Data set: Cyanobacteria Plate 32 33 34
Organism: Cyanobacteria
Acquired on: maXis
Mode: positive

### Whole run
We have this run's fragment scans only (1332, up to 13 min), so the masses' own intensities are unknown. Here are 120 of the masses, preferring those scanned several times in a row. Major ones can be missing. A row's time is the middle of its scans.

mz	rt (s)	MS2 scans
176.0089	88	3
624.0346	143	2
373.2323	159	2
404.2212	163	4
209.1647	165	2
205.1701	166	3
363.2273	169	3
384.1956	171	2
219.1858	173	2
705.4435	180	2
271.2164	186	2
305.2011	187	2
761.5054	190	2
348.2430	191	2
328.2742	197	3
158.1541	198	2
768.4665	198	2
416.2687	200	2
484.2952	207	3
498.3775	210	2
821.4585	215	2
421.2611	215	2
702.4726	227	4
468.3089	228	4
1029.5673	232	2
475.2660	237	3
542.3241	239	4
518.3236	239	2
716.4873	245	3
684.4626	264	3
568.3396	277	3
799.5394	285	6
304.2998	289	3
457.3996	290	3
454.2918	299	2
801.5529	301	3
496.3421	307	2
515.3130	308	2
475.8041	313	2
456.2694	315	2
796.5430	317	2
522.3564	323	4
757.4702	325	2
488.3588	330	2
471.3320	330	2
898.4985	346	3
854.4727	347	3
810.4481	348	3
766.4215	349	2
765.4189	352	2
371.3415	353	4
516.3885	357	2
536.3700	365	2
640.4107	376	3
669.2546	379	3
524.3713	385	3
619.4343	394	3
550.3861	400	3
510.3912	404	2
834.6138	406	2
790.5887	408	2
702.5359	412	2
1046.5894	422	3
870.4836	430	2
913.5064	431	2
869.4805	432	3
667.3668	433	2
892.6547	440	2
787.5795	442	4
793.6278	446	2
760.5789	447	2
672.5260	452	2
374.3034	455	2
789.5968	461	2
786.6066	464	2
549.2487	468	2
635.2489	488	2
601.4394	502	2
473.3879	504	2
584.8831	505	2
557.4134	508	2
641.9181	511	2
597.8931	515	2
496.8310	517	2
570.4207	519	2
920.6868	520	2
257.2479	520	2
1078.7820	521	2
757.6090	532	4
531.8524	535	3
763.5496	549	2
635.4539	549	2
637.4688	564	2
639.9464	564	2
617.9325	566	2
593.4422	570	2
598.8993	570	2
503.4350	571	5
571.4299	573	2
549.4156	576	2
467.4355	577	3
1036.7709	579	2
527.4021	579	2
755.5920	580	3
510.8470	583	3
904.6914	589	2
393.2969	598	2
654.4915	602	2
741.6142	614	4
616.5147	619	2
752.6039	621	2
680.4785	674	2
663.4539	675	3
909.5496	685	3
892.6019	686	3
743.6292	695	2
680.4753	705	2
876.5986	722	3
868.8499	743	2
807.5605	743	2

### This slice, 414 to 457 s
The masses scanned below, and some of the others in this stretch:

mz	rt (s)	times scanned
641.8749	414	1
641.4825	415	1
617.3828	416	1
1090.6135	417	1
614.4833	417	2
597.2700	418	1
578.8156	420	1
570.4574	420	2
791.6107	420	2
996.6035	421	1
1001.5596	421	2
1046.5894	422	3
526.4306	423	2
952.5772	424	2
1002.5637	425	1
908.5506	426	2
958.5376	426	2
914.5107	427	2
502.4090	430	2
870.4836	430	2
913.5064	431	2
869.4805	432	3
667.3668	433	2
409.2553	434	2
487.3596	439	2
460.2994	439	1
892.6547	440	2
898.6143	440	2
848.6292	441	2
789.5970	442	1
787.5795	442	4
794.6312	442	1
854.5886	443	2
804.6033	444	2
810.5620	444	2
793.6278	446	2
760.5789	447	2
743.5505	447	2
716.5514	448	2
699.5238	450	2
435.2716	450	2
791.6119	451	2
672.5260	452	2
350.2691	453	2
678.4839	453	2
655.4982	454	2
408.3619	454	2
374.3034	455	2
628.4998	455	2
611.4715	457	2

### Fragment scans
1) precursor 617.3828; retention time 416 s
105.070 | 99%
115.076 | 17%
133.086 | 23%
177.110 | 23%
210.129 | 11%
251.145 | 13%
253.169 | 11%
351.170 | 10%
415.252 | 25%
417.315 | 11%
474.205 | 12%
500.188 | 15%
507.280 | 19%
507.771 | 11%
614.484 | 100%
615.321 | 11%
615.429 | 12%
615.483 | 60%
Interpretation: By mass alone: 133.086 C6H13O3+, 105.070 C8H9+. Often a marker: 133.086 (polyethylene glycol unit); isomers are possible. No confident formula. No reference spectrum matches.

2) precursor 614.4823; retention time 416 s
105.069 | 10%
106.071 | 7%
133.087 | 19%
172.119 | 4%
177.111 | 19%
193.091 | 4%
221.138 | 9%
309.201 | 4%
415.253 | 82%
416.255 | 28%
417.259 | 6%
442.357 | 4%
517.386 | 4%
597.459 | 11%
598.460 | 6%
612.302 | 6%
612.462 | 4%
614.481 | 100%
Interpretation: Likely formula C31H64O10 ([M+NH4]+, ion C31H68NO10+). This scan alone may not settle the call. Estimated probability 0.79.
Peak assignments: 614.481: precursor | 597.459: C31H65O10+ (loss of NH3) | 415.253: C18H39O10+ (loss of C13H29N) | 221.138: C10H21O5+ | 133.087: C6H13O3+ | 105.069: C8H9+
Candidates for C31H64O10 [M+NH4]+, with the chance of each: CCCCCCCCCCCCCOCCOCCOCCOCCOCCOCCOCCOCCOCCO 4% | CCCCCCCC(CCCCC)OCCOCCOCCOCCOCCOCCOCCOCCOCCO 4% | CCCCCCCCCCCC(C)OCCOCCOCCOCCOCCOCCOCCOCCOCCO (in silico) 3% | something else 89%

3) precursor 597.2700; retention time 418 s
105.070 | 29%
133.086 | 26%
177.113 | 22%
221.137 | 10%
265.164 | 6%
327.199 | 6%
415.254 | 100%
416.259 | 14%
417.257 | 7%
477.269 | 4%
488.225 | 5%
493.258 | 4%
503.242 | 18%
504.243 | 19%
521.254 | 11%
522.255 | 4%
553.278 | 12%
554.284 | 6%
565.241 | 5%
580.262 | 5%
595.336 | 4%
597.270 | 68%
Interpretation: By mass alone: 133.086 C6H13O3+, 105.070 C8H9+. Often a marker: 133.086 (polyethylene glycol unit); isomers are possible. No confident formula. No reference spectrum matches.

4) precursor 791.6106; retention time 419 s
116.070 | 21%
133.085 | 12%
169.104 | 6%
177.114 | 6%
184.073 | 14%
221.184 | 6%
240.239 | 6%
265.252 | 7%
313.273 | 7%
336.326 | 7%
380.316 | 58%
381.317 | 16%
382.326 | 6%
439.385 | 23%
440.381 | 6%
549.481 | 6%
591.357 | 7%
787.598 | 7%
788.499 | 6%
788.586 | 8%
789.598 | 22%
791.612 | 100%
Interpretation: By mass alone: 116.070 C5H10NO2+. No confident formula. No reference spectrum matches.

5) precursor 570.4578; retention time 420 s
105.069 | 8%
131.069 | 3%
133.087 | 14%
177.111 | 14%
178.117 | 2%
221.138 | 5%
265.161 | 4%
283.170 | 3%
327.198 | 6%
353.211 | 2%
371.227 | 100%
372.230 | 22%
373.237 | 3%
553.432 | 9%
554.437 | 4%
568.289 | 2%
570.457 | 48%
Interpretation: Likely formula C29H60O9 ([M+NH4]+, ion C29H64NO9+). This scan alone may not settle the call. Estimated probability 0.89.
Peak assignments: 570.457: precursor | 553.432: C29H61O9+ (loss of NH3) | 371.227: C16H35O9+ (loss of C13H29N) | 221.138: C10H21O5+ | 177.111: C8H17O4+ | 133.087: C6H13O3+ | 105.069: C8H9+
Candidates for C29H60O9 [M+NH4]+, with the chance of each: CCCCCCCCCCCC(C)OCCOCCOCCOCCOCCOCCOCCOCCO 19% | CCCCCCCCCCCCCOCCOCCOCCOCCOCCOCCOCCOCCO 5% | something else 76%

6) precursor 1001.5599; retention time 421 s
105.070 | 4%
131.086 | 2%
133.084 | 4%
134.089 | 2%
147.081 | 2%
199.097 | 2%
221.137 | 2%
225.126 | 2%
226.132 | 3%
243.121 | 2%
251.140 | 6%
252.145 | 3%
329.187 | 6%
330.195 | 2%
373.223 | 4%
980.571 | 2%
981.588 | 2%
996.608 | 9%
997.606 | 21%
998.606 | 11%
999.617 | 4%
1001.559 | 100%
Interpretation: By mass alone: 131.086 C10H11+, 105.070 C8H9+. No confident formula. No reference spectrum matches.

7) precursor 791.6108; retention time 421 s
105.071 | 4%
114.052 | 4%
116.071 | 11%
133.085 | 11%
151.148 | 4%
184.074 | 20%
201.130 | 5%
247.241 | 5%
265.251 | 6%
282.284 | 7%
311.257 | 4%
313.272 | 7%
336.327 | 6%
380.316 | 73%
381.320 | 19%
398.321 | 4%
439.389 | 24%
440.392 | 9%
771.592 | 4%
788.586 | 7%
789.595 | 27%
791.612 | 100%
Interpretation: By mass alone: 151.148 C11H19+, 116.071 C5H10NO2+. No confident formula. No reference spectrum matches.

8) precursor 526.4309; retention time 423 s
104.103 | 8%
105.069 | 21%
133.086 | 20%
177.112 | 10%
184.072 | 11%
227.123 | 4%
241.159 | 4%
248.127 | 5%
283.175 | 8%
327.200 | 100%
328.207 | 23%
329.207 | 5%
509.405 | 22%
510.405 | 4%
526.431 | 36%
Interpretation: Likely formula C27H56O8 ([M+NH4]+, ion C27H60NO8+). Estimated probability 0.76.
Peak assignments: 526.431: precursor | 509.405: C27H57O8+ (loss of NH3) | 327.200: C14H31O8+ (loss of C13H29N) | 283.175: C12H27O7+
Candidates for C27H56O8 [M+NH4]+, with the chance of each: CCCCCCCCCCCC(C)OCCOCCOCCOCCOCCOCCOCCO (in silico) 7% | CCCCC(CCCC)(CCCC)OCCOCCOCCOCCOCCOCCOCCO 3% | CCCCCCC(CCCCCC)OCCOCCOCCOCCOCCOCCOCCO (in silico) 3% | CCCCCCCCCCC(CC)OCCOCCOCCOCCOCCOCCOCCO (in silico) 3% | something else 84%

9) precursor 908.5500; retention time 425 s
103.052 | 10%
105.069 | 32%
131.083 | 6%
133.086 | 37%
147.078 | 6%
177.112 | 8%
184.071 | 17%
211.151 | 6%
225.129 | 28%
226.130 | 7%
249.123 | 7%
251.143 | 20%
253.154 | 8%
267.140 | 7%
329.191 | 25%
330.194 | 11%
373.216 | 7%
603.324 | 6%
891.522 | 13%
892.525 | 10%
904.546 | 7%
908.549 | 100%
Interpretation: Precursor loses NH3 to 891.522. By mass alone: 105.069 C8H9+. No confident formula. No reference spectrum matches.

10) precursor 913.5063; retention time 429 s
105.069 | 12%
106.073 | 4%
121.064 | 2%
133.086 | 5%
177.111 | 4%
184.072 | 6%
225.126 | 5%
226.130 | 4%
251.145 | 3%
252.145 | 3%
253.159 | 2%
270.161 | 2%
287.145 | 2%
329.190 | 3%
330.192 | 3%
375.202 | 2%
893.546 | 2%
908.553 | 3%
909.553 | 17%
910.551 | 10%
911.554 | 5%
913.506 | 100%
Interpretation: By mass alone: 133.086 C6H13O3+, 105.069 C8H9+. Often a marker: 133.086 (polyethylene glycol unit); isomers are possible. No confident formula. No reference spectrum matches.

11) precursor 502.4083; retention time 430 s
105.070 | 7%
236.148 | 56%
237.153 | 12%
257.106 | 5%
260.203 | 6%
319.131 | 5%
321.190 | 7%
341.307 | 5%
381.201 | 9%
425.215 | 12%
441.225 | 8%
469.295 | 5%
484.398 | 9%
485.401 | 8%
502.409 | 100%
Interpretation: Precursor loses H2O to 484.398. By mass alone: 105.070 C8H9+. Tentative formulas, best first: C32H56NOS+ 0.37. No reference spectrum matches.

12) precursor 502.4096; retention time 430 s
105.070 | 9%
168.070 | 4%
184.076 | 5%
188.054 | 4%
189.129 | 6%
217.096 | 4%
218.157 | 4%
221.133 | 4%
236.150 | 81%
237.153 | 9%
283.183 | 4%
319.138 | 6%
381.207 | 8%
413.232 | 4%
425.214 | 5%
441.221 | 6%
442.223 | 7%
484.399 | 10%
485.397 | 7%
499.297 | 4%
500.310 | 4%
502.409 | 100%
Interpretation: Precursor loses H2O to 484.399. Tentative formulas, best first: C28H56NO6+ 0.86. The first would be C28H55NO6 as [M+H]+. Assuming C28H56NO6+: assigned product ions: 484.399 C28H54NO5+, 236.150 C10H22NO5+, 221.133 C17H17+, 105.070 C8H9+. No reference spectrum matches.

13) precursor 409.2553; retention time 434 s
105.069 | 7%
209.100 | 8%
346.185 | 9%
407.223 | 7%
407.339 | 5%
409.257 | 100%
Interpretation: Composition C21H38NaO6+; not identified further. This ion alone may not settle the call.

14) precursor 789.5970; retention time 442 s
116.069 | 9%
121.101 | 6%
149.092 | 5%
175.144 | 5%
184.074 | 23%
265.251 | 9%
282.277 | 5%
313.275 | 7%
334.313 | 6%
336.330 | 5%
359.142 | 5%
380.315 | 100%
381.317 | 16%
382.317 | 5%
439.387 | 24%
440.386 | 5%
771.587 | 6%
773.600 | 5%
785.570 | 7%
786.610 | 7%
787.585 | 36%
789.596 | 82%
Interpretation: By mass alone: 149.092 C5H13N2O3+, 121.101 C9H13+. No confident formula. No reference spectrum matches.

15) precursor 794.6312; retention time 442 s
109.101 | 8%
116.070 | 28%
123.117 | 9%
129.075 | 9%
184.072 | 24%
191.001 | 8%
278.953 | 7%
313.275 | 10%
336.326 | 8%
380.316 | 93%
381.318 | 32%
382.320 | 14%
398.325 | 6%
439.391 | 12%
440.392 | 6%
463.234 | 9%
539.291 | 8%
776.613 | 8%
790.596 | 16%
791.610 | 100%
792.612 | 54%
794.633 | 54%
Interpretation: By mass alone: 123.117 C9H15+, 116.070 C5H10NO2+, 109.101 C8H13+. No confident formula. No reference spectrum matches.

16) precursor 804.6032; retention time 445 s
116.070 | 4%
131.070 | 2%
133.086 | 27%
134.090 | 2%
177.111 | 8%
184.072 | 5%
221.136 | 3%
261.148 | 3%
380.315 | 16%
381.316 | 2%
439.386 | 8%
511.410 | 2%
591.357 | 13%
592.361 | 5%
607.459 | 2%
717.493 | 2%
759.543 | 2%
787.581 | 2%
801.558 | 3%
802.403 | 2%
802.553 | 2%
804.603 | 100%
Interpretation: By mass alone: 133.086 C6H13O3+, 131.070 C6H11O3+. Often a marker: 133.086 (polyethylene glycol unit); isomers are possible. No confident formula. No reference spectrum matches.

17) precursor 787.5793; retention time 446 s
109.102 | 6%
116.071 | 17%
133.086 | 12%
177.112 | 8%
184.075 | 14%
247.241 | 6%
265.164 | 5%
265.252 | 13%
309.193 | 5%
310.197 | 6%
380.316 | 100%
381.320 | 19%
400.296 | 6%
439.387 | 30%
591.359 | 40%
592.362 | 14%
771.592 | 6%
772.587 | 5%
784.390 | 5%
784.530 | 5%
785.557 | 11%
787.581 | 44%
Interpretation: Best ion formula, uncertain: C40H83O14+. This ion alone may not settle the call.

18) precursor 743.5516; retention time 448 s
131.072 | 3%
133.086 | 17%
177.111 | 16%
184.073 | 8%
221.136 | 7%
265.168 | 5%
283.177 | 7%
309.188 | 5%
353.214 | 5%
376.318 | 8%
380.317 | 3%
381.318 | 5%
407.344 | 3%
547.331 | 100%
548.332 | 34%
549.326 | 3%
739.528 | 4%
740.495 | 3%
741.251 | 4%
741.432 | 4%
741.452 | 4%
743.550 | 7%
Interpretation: Best ion formula, uncertain: C38H79O13+. This ion alone may not settle the call. Estimated probability 0.85.
Peak assignments: 743.550: precursor | 547.331: C24H51O13+ (loss of C14H28) | 177.111: C8H17O4+ | 133.086: C6H13O3+

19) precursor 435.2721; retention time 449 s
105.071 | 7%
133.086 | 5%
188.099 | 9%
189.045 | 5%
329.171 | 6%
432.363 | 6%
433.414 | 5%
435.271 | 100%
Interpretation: Best ion formula, uncertain: C23H40NaO6+. This ion alone may not settle the call.

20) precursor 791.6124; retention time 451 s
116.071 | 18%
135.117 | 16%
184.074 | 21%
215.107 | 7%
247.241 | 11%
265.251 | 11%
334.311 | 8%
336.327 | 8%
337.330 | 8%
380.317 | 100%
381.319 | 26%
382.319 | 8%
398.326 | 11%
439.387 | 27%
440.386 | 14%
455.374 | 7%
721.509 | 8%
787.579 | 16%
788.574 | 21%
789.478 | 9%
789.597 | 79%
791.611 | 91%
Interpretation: By mass alone: 135.117 C10H15+, 116.071 C5H10NO2+. No confident formula. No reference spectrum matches.

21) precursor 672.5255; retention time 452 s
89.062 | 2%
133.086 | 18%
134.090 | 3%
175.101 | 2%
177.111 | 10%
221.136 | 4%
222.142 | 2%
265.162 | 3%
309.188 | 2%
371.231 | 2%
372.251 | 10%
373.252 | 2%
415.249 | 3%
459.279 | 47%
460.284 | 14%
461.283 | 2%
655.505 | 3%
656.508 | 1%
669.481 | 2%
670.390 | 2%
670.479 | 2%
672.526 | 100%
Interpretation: Best ion formula, uncertain: C34H74NO11+. This ion alone may not settle the call. Estimated probability 0.85.
Peak assignments: 672.526: precursor | 459.279: C20H43O11+ | 177.111: C8H17O4+ | 133.086: C6H13O3+

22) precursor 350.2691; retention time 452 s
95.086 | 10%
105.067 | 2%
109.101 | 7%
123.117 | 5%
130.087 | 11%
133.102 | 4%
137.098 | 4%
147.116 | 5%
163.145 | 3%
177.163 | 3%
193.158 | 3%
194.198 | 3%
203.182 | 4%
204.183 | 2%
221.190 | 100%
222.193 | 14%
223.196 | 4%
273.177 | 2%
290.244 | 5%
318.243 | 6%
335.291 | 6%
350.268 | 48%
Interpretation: Best ion formula, uncertain: C21H36NO3+. Estimated probability 0.72.
Peak assignments: 350.268: precursor | 318.243: C20H32NO2+ (loss of CH4O) | 221.190: C15H25O+ (loss of C6H11NO2) | 133.102: C10H13+ | 130.087: C6H12NO2+ | 123.117: C9H15+ | 109.101: C8H13+ | 95.086: C7H11+

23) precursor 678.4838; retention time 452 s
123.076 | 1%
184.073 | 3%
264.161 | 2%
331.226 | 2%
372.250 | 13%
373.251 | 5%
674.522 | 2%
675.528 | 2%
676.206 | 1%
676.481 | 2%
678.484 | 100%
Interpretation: Best ion formula, uncertain: C37H70NNaO6P+. This scan alone may not settle the call. Estimated probability 0.70.

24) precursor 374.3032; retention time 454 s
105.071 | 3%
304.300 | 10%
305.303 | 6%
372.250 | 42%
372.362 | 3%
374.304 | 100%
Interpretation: Composition C22H41NNaO2+; not identified further. This ion alone may not settle the call.

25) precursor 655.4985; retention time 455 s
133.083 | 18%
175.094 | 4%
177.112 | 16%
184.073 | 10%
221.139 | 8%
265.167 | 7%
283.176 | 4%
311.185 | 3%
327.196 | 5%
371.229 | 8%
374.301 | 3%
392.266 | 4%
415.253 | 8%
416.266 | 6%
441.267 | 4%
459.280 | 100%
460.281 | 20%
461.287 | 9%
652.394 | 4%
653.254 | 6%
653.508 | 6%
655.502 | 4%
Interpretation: Likely formula C34H70O11 ([M+H]+, ion C34H71O11+). Estimated probability 0.87.
Peak assignments: 655.502: precursor | 459.280: C20H43O11+ (loss of C14H28) | 415.253: C18H39O10+ | 371.229: C16H35O9+ | 327.196: C21H27O3+ | 221.139: C10H21O5+ | 177.112: C8H17O4+
Candidates for C34H70O11 [M+H]+, with the chance of each: CCCCCCCCCCCCCCOCCOCCOCCOCCOCCOCCOCCOCCOCCOCCO 15% | CCCCCCCCCCCCC(C)OCCOCCOCCOCCOCCOCCOCCOCCOCCOCCO (in silico) 5% | something else 80%

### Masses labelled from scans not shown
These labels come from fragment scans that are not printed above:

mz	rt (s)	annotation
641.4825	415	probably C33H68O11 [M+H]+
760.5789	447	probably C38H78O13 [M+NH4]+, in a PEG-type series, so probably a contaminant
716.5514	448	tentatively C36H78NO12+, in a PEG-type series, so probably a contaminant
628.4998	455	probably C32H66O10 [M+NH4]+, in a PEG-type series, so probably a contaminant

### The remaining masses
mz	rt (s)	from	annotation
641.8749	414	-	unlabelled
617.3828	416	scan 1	unlabelled
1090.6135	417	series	probably an ethoxylated polymer, in a series 44.026 Da apart in neutral mass
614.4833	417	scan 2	probably C31H64O10 [M+NH4]+
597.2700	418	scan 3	unlabelled
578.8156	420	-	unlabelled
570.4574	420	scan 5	probably C29H60O9 [M+NH4]+
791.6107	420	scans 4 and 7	unlabelled
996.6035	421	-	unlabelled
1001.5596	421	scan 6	unlabelled
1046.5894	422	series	probably an ethoxylated polymer, in a series 44.026 Da apart in neutral mass
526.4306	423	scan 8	probably C27H56O8 [M+NH4]+
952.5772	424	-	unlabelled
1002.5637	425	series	probably an ethoxylated polymer, in a series 44.026 Da apart in neutral mass
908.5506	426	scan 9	unlabelled
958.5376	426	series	probably an ethoxylated polymer, in a series 44.026 Da apart in neutral mass
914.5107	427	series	probably an ethoxylated polymer, in a series 44.026 Da apart in neutral mass
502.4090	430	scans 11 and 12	unlabelled
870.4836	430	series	probably an ethoxylated polymer, in a series 44.026 Da apart in neutral mass
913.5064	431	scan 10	unlabelled
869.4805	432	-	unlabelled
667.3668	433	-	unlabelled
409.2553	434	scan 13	probably C21H38NaO6+
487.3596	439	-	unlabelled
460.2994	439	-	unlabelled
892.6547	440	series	probably an ethoxylated polymer, in a series 44.026 Da apart in neutral mass
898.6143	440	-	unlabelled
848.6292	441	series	probably an ethoxylated polymer, in a series 44.026 Da apart in neutral mass
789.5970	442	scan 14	unlabelled
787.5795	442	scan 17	tentatively C40H83O14+
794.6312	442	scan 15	unlabelled
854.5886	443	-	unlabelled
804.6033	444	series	probably an ethoxylated polymer, in a series 44.026 Da apart in neutral mass
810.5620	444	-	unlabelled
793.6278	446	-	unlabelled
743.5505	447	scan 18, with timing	probably [M+H]+ of the molecule that gives 760.5789 (C38H78O13), in a PEG-type series, so probably a contaminant
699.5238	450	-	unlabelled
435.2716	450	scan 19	tentatively C23H40NaO6+
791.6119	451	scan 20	unlabelled
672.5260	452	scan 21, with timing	probably [M+NH4]+ of the molecule that gives 655.4982 (C34H70O11)
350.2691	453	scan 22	tentatively C21H36NO3+
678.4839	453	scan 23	tentatively C37H70NNaO6P+
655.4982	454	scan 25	probably C34H70O11 [M+H]+
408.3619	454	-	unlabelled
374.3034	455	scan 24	probably C22H41NNaO2+
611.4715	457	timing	probably [M+H]+ of the molecule that gives 628.4998 (C32H66O10), in a PEG-type series, so probably a contaminant

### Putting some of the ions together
- At 447 s, 2 masses probably come from one molecule, C38H78O13, in a PEG-type series, so probably a contaminant: 760.5789 [M+NH4]+ and 743.5505 [M+H]+.
- At 454 s, 2 masses probably come from one molecule, C34H70O11: 655.4982 [M+H]+ and 672.5260 [M+NH4]+.
- At 455 s, 2 masses probably come from one molecule, C32H66O10, in a PEG-type series, so probably a contaminant: 628.4998 [M+NH4]+ and 611.4715 [M+H]+.